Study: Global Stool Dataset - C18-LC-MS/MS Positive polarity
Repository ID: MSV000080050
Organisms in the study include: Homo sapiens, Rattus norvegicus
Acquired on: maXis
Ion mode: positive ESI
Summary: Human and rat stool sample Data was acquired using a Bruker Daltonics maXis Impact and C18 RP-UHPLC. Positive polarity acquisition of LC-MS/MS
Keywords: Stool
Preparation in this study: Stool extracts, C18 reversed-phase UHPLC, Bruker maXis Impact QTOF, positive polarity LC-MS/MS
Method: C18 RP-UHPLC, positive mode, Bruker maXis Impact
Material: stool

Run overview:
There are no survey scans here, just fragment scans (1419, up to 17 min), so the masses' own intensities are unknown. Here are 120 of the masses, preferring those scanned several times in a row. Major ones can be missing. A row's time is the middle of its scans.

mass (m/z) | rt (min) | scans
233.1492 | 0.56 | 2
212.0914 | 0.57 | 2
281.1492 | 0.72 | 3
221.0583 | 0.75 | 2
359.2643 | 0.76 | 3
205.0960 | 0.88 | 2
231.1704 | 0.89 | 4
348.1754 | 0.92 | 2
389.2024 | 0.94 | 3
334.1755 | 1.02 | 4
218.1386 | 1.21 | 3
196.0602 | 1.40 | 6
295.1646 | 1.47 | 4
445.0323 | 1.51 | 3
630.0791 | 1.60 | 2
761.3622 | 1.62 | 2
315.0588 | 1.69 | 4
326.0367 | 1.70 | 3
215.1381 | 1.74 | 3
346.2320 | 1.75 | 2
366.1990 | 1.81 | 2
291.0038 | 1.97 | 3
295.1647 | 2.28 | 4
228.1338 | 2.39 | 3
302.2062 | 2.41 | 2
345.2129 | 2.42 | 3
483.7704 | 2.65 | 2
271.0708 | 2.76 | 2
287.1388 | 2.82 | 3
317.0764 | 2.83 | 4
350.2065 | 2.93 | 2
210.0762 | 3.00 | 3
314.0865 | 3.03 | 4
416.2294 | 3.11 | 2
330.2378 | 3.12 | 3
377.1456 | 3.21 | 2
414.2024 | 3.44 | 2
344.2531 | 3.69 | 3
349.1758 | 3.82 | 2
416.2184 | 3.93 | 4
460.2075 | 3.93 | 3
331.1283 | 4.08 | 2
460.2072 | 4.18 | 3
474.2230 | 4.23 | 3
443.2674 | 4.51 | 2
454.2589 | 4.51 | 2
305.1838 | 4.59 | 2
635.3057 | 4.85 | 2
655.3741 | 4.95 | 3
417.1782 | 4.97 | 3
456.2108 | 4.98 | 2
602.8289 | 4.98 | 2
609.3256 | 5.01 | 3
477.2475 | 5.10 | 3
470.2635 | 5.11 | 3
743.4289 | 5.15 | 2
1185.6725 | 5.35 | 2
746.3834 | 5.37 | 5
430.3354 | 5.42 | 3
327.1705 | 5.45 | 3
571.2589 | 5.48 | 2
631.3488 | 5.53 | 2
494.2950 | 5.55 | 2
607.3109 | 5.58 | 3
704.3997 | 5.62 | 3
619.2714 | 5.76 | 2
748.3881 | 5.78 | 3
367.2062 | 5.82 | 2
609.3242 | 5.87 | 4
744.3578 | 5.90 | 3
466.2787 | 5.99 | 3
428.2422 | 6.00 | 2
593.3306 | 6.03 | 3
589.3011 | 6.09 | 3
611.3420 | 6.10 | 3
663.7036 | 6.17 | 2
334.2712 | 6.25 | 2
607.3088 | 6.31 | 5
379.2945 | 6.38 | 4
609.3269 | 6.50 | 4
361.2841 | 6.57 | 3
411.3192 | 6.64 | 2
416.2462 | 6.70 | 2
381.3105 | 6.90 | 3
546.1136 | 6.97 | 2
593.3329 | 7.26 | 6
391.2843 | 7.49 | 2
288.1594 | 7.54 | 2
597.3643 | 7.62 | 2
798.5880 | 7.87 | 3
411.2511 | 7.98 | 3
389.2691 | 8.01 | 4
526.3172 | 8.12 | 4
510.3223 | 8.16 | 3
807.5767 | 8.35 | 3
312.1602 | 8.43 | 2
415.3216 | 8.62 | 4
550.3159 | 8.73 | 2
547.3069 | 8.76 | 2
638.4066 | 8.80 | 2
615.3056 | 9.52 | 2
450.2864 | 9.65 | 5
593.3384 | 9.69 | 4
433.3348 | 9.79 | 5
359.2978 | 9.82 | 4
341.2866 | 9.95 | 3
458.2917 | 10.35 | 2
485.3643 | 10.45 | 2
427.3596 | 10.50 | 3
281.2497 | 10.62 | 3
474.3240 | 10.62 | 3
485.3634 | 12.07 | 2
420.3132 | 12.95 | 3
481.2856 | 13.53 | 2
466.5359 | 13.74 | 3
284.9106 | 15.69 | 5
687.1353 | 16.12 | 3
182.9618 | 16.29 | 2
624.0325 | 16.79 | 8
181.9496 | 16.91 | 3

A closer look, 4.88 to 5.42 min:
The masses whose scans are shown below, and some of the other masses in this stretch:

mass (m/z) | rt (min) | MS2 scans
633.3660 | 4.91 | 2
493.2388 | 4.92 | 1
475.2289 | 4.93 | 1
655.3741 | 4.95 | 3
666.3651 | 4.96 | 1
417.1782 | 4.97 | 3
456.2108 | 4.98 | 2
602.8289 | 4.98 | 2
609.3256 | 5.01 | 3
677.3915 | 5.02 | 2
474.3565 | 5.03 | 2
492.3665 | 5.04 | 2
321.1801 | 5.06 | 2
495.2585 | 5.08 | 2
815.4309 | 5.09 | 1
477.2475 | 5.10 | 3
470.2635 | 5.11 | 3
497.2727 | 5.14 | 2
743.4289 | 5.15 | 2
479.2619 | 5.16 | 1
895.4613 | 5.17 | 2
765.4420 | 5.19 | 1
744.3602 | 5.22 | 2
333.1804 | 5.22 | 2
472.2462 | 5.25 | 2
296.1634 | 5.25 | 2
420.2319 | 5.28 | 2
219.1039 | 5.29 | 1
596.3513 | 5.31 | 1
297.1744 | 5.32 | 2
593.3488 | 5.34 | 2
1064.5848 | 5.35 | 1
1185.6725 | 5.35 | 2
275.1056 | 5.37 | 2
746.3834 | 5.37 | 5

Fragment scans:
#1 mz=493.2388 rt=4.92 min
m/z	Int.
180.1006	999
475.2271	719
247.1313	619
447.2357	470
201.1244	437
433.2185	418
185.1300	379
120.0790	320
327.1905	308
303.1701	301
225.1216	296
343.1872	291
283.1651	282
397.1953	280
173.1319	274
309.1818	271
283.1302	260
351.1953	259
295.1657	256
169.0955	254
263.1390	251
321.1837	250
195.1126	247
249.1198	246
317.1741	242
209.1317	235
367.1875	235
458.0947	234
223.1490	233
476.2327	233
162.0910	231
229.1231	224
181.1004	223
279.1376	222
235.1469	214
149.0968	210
Neutral losses: H2O to 475.2271, CH2O2 to 447.2357, C2H4O2 to 433.2185. Formula candidates: C21H37N2O11+ 0.64; C28H33N2O6+ 0.15. Top candidate: [M+H]+ of C21H36N2O11. Under C21H37N2O11+: assigned product ions: 475.2271 C21H35N2O10+, 447.2357 C20H35N2O9+, 433.2185 C19H33N2O9+, 397.1953 C19H29N2O7+, 367.1875 C18H27N2O6+, 343.1872 C16H27N2O6+, 327.1905 C16H27N2O5+, 317.1741 C19H25O4+, 309.1818 C16H25N2O4+, 283.1651 C14H23N2O4+, 263.1390 C14H19N2O3+, 247.1313 C15H19O3+, 235.1469 C18H19+, 229.1231 C15H17O2+, 225.1216 C11H17N2O3+, 223.1490 C17H19+, 209.1317 C16H17+, 201.1244 C9H17N2O3+, 195.1126 C10H15N2O2+, 181.1004 C14H13+, 180.1006 C10H14NO2+, 173.1319 C13H17+, 169.0955 C8H13N2O2+, 162.0910 C10H12NO+, 149.0968 C10H13O+, 120.0790 C8H10N+.

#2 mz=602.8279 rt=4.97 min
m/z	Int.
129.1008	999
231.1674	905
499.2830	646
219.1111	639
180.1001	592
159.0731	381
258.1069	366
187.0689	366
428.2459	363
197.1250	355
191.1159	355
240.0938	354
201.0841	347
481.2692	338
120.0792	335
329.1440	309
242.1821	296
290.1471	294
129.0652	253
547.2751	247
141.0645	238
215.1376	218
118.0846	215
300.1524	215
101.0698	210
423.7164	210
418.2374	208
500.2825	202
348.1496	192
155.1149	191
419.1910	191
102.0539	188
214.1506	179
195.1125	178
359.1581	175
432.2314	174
Small ions: 118.0846 C5H12NO2+, 102.0539 C4H8NO2+, 101.0698 C4H9N2O+.

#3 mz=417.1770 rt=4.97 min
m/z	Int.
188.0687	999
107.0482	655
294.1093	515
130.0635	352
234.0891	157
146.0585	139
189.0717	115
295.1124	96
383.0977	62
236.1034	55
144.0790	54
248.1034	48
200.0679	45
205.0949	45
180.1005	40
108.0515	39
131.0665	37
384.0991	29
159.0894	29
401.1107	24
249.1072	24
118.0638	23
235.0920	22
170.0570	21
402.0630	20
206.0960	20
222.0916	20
C25H25N2O4+; most likely C25H24N2O4 as [M+H]+. No structure assigned. (p = 0.99).
Assigned peaks:
  m/z 107.0482 C7H7O+
  m/z 130.0635 C9H8N+
  m/z 144.0790 C10H10N+
  m/z 146.0585 C9H8NO+
  m/z 188.0687 C11H10NO2+
  m/z 200.0679 C12H10NO2+
  m/z 205.0949 C11H13N2O2+
  m/z 234.0891 C16H12NO+
  m/z 294.1093 C18H16NO3+

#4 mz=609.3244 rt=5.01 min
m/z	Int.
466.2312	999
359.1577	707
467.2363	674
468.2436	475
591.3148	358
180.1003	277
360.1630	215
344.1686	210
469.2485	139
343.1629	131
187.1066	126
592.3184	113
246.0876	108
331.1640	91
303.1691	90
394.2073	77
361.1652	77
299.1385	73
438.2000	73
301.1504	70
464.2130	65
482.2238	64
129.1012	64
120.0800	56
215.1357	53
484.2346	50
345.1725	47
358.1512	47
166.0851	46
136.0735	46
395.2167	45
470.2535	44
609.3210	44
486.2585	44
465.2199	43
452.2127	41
C33H45N4O7+; most likely C33H44N4O7 as [M+H]+. No structure assigned. (p = 0.97).
Assigned peaks:
  m/z 120.0800 C8H10N+
  m/z 129.1012 C6H13N2O+
  m/z 166.0851 C9H12NO2+
  m/z 180.1003 C10H14NO2+
  m/z 187.1066 C8H15N2O3+
  m/z 246.0876 C12H12N3O3+
  m/z 299.1385 C17H19N2O3+
  m/z 344.1686 C16H26NO7+
  m/z 438.2000 C24H28N3O5+
  m/z 452.2127 C25H30N3O5+
  m/z 464.2130 C26H30N3O5+
  m/z 465.2199 C30H29N2O3+
  m/z 468.2436 C26H34N3O5+
  m/z 482.2238 C26H32N3O6+
  m/z 484.2346 C27H34NO7+
  m/z 591.3148 C33H43N4O6+ loss of H2O
  m/z 609.3210 C33H45N4O7+ (precursor)

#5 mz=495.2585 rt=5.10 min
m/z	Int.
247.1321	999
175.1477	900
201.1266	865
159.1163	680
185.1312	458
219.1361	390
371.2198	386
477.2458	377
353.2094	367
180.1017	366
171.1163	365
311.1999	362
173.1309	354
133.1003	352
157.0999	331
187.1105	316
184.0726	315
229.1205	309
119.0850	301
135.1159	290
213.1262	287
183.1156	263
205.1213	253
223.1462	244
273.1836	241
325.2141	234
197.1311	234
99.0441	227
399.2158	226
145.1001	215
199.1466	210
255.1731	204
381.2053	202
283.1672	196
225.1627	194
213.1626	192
Neutral losses: H2O to 477.2458. Formula candidates: C26H39O9+ 0.69; C33H35O4+ 0.16. Under C26H39O9+: assigned ions: 477.2458 C26H37O8+, 399.2158 C24H31O5+, 381.2053 C24H29O4+, 371.2198 C23H31O4+, 353.2094 C23H29O3+, 325.2141 C22H29O2+, 311.1999 C21H27O2+, 283.1672 C19H23O2+, 273.1836 C18H25O2+, 255.1731 C18H23O+, 247.1321 C15H19O3+, 229.1205 C15H17O2+, 225.1627 C17H21+, 223.1462 C17H19+, 219.1361 C14H19O2+, 213.1626 C16H21+, 213.1262 C15H17O+, 205.1213 C13H17O2+, 201.1266 C14H17O+, 199.1466 C15H19+, 197.1311 C15H17+, 187.1105 C13H15O+, 185.1312 C14H17+, 183.1156 C14H15+, 175.1477 C13H19+, 173.1309 C13H17+, 171.1163 C13H15+, 159.1163 C12H15+, 157.0999 C12H13+, 145.1001 C11H13+, 135.1159 C10H15+, 133.1003 C10H13+, 119.0850 C9H11+, 99.0441 C5H7O2+.

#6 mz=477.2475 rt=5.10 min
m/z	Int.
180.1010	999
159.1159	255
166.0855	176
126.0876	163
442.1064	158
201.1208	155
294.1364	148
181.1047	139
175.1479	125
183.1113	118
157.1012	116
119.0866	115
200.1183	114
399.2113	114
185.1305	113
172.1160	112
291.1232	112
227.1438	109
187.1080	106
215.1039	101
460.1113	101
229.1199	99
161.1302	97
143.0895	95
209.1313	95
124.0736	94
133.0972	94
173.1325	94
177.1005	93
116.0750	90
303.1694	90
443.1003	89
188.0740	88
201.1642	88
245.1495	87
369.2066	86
Ion formula probably C26H37O8+. Another ion of the same compound would help confirm this.

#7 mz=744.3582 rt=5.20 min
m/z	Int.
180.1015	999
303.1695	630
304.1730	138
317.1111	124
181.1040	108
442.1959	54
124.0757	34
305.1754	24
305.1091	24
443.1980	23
No confident match or formula.

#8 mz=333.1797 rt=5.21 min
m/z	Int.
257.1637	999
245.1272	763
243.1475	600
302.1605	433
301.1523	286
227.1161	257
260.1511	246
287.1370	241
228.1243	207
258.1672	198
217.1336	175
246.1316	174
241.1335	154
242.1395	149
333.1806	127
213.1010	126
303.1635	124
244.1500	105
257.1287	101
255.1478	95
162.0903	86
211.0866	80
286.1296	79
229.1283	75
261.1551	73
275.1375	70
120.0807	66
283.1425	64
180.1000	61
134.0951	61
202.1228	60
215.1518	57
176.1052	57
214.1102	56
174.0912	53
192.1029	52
C18H25N2O4+; most likely C18H24N2O4 as [M+H]+. No structure assigned. (p = 0.91).
Assigned peaks:
  m/z 120.0807 C8H10N+
  m/z 134.0951 C9H12N+
  m/z 162.0903 C10H12NO+
  m/z 174.0912 C11H12NO+
  m/z 176.1052 C11H14NO+
  m/z 180.1000 C10H14NO2+
  m/z 192.1029 C11H14NO2+
  m/z 202.1228 C13H16NO+
  m/z 213.1010 C13H13N2O+
  m/z 215.1518 C14H19N2+
  m/z 217.1336 C13H17N2O+
  m/z 227.1161 C14H15N2O+
  m/z 228.1243 C11H18NO4+
  m/z 241.1335 C15H17N2O+ loss of C3H8O3
  m/z 242.1395 C12H20NO4+ loss of C6H5N
  m/z 243.1475 C15H19N2O+ loss of C3H6O3
  m/z 245.1272 C14H17N2O2+ loss of C4H8O2
  m/z 255.1478 C16H19N2O+ loss of C2H6O3
  m/z 257.1287 C15H17N2O2+ loss of C3H8O2
  m/z 257.1637 C16H21N2O+ loss of C2H4O3
  m/z 275.1375 C15H19N2O3+ loss of C3H6O
  m/z 283.1425 C17H19N2O2+
  m/z 287.1370 C16H19N2O3+ loss of C2H6O
  m/z 301.1523 C17H21N2O3+ loss of CH4O
  m/z 333.1806 C18H25N2O4+ (precursor)

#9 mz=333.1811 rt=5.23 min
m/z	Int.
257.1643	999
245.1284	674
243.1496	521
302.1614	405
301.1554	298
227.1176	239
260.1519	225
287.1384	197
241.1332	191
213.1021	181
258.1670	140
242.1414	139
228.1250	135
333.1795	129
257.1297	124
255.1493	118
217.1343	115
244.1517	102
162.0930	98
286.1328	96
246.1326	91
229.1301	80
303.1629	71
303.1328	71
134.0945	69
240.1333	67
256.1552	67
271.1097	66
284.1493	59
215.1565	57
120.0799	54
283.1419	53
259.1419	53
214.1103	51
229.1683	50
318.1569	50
Likely calcium adduct ion: CaC17H29N2O2+. (p = 0.59)

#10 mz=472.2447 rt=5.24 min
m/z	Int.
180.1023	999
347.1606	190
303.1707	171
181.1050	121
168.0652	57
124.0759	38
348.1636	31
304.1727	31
Formula candidates: C23H39NO7P+ 0.31.

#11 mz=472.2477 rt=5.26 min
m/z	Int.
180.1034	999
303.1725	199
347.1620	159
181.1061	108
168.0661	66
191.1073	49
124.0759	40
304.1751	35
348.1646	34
Formula candidates: C23H39NO7P+ 0.25.

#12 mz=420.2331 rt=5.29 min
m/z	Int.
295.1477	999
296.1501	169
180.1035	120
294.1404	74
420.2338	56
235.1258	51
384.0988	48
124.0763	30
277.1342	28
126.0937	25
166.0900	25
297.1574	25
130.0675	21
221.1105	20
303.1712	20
Ion formula probably C25H30N3O3+. (p = 0.61).
Assigned peaks:
  m/z 180.1035 C10H14NO2+
  m/z 295.1477 C23H19+

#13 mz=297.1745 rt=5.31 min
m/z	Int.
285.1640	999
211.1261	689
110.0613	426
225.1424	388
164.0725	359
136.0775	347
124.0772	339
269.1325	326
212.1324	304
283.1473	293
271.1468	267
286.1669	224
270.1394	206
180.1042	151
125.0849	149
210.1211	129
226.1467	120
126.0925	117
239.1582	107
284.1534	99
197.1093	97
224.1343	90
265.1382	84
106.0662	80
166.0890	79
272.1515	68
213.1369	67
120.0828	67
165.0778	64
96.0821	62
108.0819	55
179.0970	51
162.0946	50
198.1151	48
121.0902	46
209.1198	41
Small ions: 124.0772 C7H10NO+, 110.0613 C6H8NO+, 108.0819 C7H10N+, 96.0821 C6H10N+.

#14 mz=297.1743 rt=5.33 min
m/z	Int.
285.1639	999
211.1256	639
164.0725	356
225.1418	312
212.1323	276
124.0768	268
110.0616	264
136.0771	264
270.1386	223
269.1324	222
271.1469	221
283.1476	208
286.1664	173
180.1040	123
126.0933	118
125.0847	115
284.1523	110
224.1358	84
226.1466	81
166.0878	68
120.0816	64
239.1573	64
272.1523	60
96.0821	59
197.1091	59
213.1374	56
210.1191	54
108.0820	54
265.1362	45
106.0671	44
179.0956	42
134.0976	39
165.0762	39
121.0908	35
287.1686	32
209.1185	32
Small ions: 110.0616 C6H8NO+, 108.0820 C7H10N+, 96.0821 C6H10N+.

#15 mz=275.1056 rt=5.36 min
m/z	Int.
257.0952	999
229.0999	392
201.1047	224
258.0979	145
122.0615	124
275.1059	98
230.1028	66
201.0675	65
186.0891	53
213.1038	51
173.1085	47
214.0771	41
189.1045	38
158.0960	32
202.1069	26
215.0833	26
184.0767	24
Ion formula probably C14H15N2O4+. This scan alone may not settle the call.

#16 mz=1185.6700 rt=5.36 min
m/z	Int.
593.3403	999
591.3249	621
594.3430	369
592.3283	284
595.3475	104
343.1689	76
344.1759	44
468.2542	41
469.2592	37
The ion is C66H89N8O12+. Another ion of the same compound would help confirm this. Some main peaks are unassigned, so the spectrum may be mixed.

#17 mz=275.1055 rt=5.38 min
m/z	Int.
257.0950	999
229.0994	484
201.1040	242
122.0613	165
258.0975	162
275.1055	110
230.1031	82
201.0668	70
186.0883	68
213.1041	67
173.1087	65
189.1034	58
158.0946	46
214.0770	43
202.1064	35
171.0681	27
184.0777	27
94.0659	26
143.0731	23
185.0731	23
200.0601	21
C14H15N2O4+; most likely C14H14N2O4 as [M+H]+. No structure assigned.

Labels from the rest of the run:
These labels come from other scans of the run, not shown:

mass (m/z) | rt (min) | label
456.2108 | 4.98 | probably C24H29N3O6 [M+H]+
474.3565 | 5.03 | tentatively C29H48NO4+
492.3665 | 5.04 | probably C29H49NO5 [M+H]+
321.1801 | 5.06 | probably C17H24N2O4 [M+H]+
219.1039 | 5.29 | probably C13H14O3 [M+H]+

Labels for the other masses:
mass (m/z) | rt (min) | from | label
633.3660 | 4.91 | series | probably a PEG-type polymer or detergent, one of a series with steps of C2H4O
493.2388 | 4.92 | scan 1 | no label
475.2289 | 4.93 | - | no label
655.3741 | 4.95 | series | probably a PEG-type polymer or detergent, one of a series with steps of C2H4O
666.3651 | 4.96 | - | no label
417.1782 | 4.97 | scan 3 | probably C25H24N2O4 [M+H]+
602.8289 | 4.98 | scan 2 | no label
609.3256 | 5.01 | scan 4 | probably C33H44N4O7 [M+H]+
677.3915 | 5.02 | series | probably a PEG-type polymer or detergent, one of a series with steps of C2H4O
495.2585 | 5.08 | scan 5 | no label
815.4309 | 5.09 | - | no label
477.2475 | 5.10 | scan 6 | tentatively C26H37O8+
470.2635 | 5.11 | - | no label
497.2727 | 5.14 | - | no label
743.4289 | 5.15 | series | probably a PEG-type polymer or detergent, one of a series with steps of C2H4O
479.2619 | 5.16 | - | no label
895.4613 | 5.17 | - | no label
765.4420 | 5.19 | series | probably a PEG-type polymer or detergent, one of a series with steps of C2H4O
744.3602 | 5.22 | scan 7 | no label
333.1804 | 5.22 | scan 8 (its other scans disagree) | probably C18H24N2O4 [M+H]+
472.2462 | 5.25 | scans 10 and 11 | no label
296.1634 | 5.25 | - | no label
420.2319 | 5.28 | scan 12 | tentatively C25H30N3O3+
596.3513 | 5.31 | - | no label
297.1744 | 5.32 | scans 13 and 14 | no label
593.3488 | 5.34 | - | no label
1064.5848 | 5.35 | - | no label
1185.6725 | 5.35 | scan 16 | probably C66H89N8O12+ (the spectrum may be mixed)
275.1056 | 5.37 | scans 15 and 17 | probably C14H14N2O4 [M+H]+
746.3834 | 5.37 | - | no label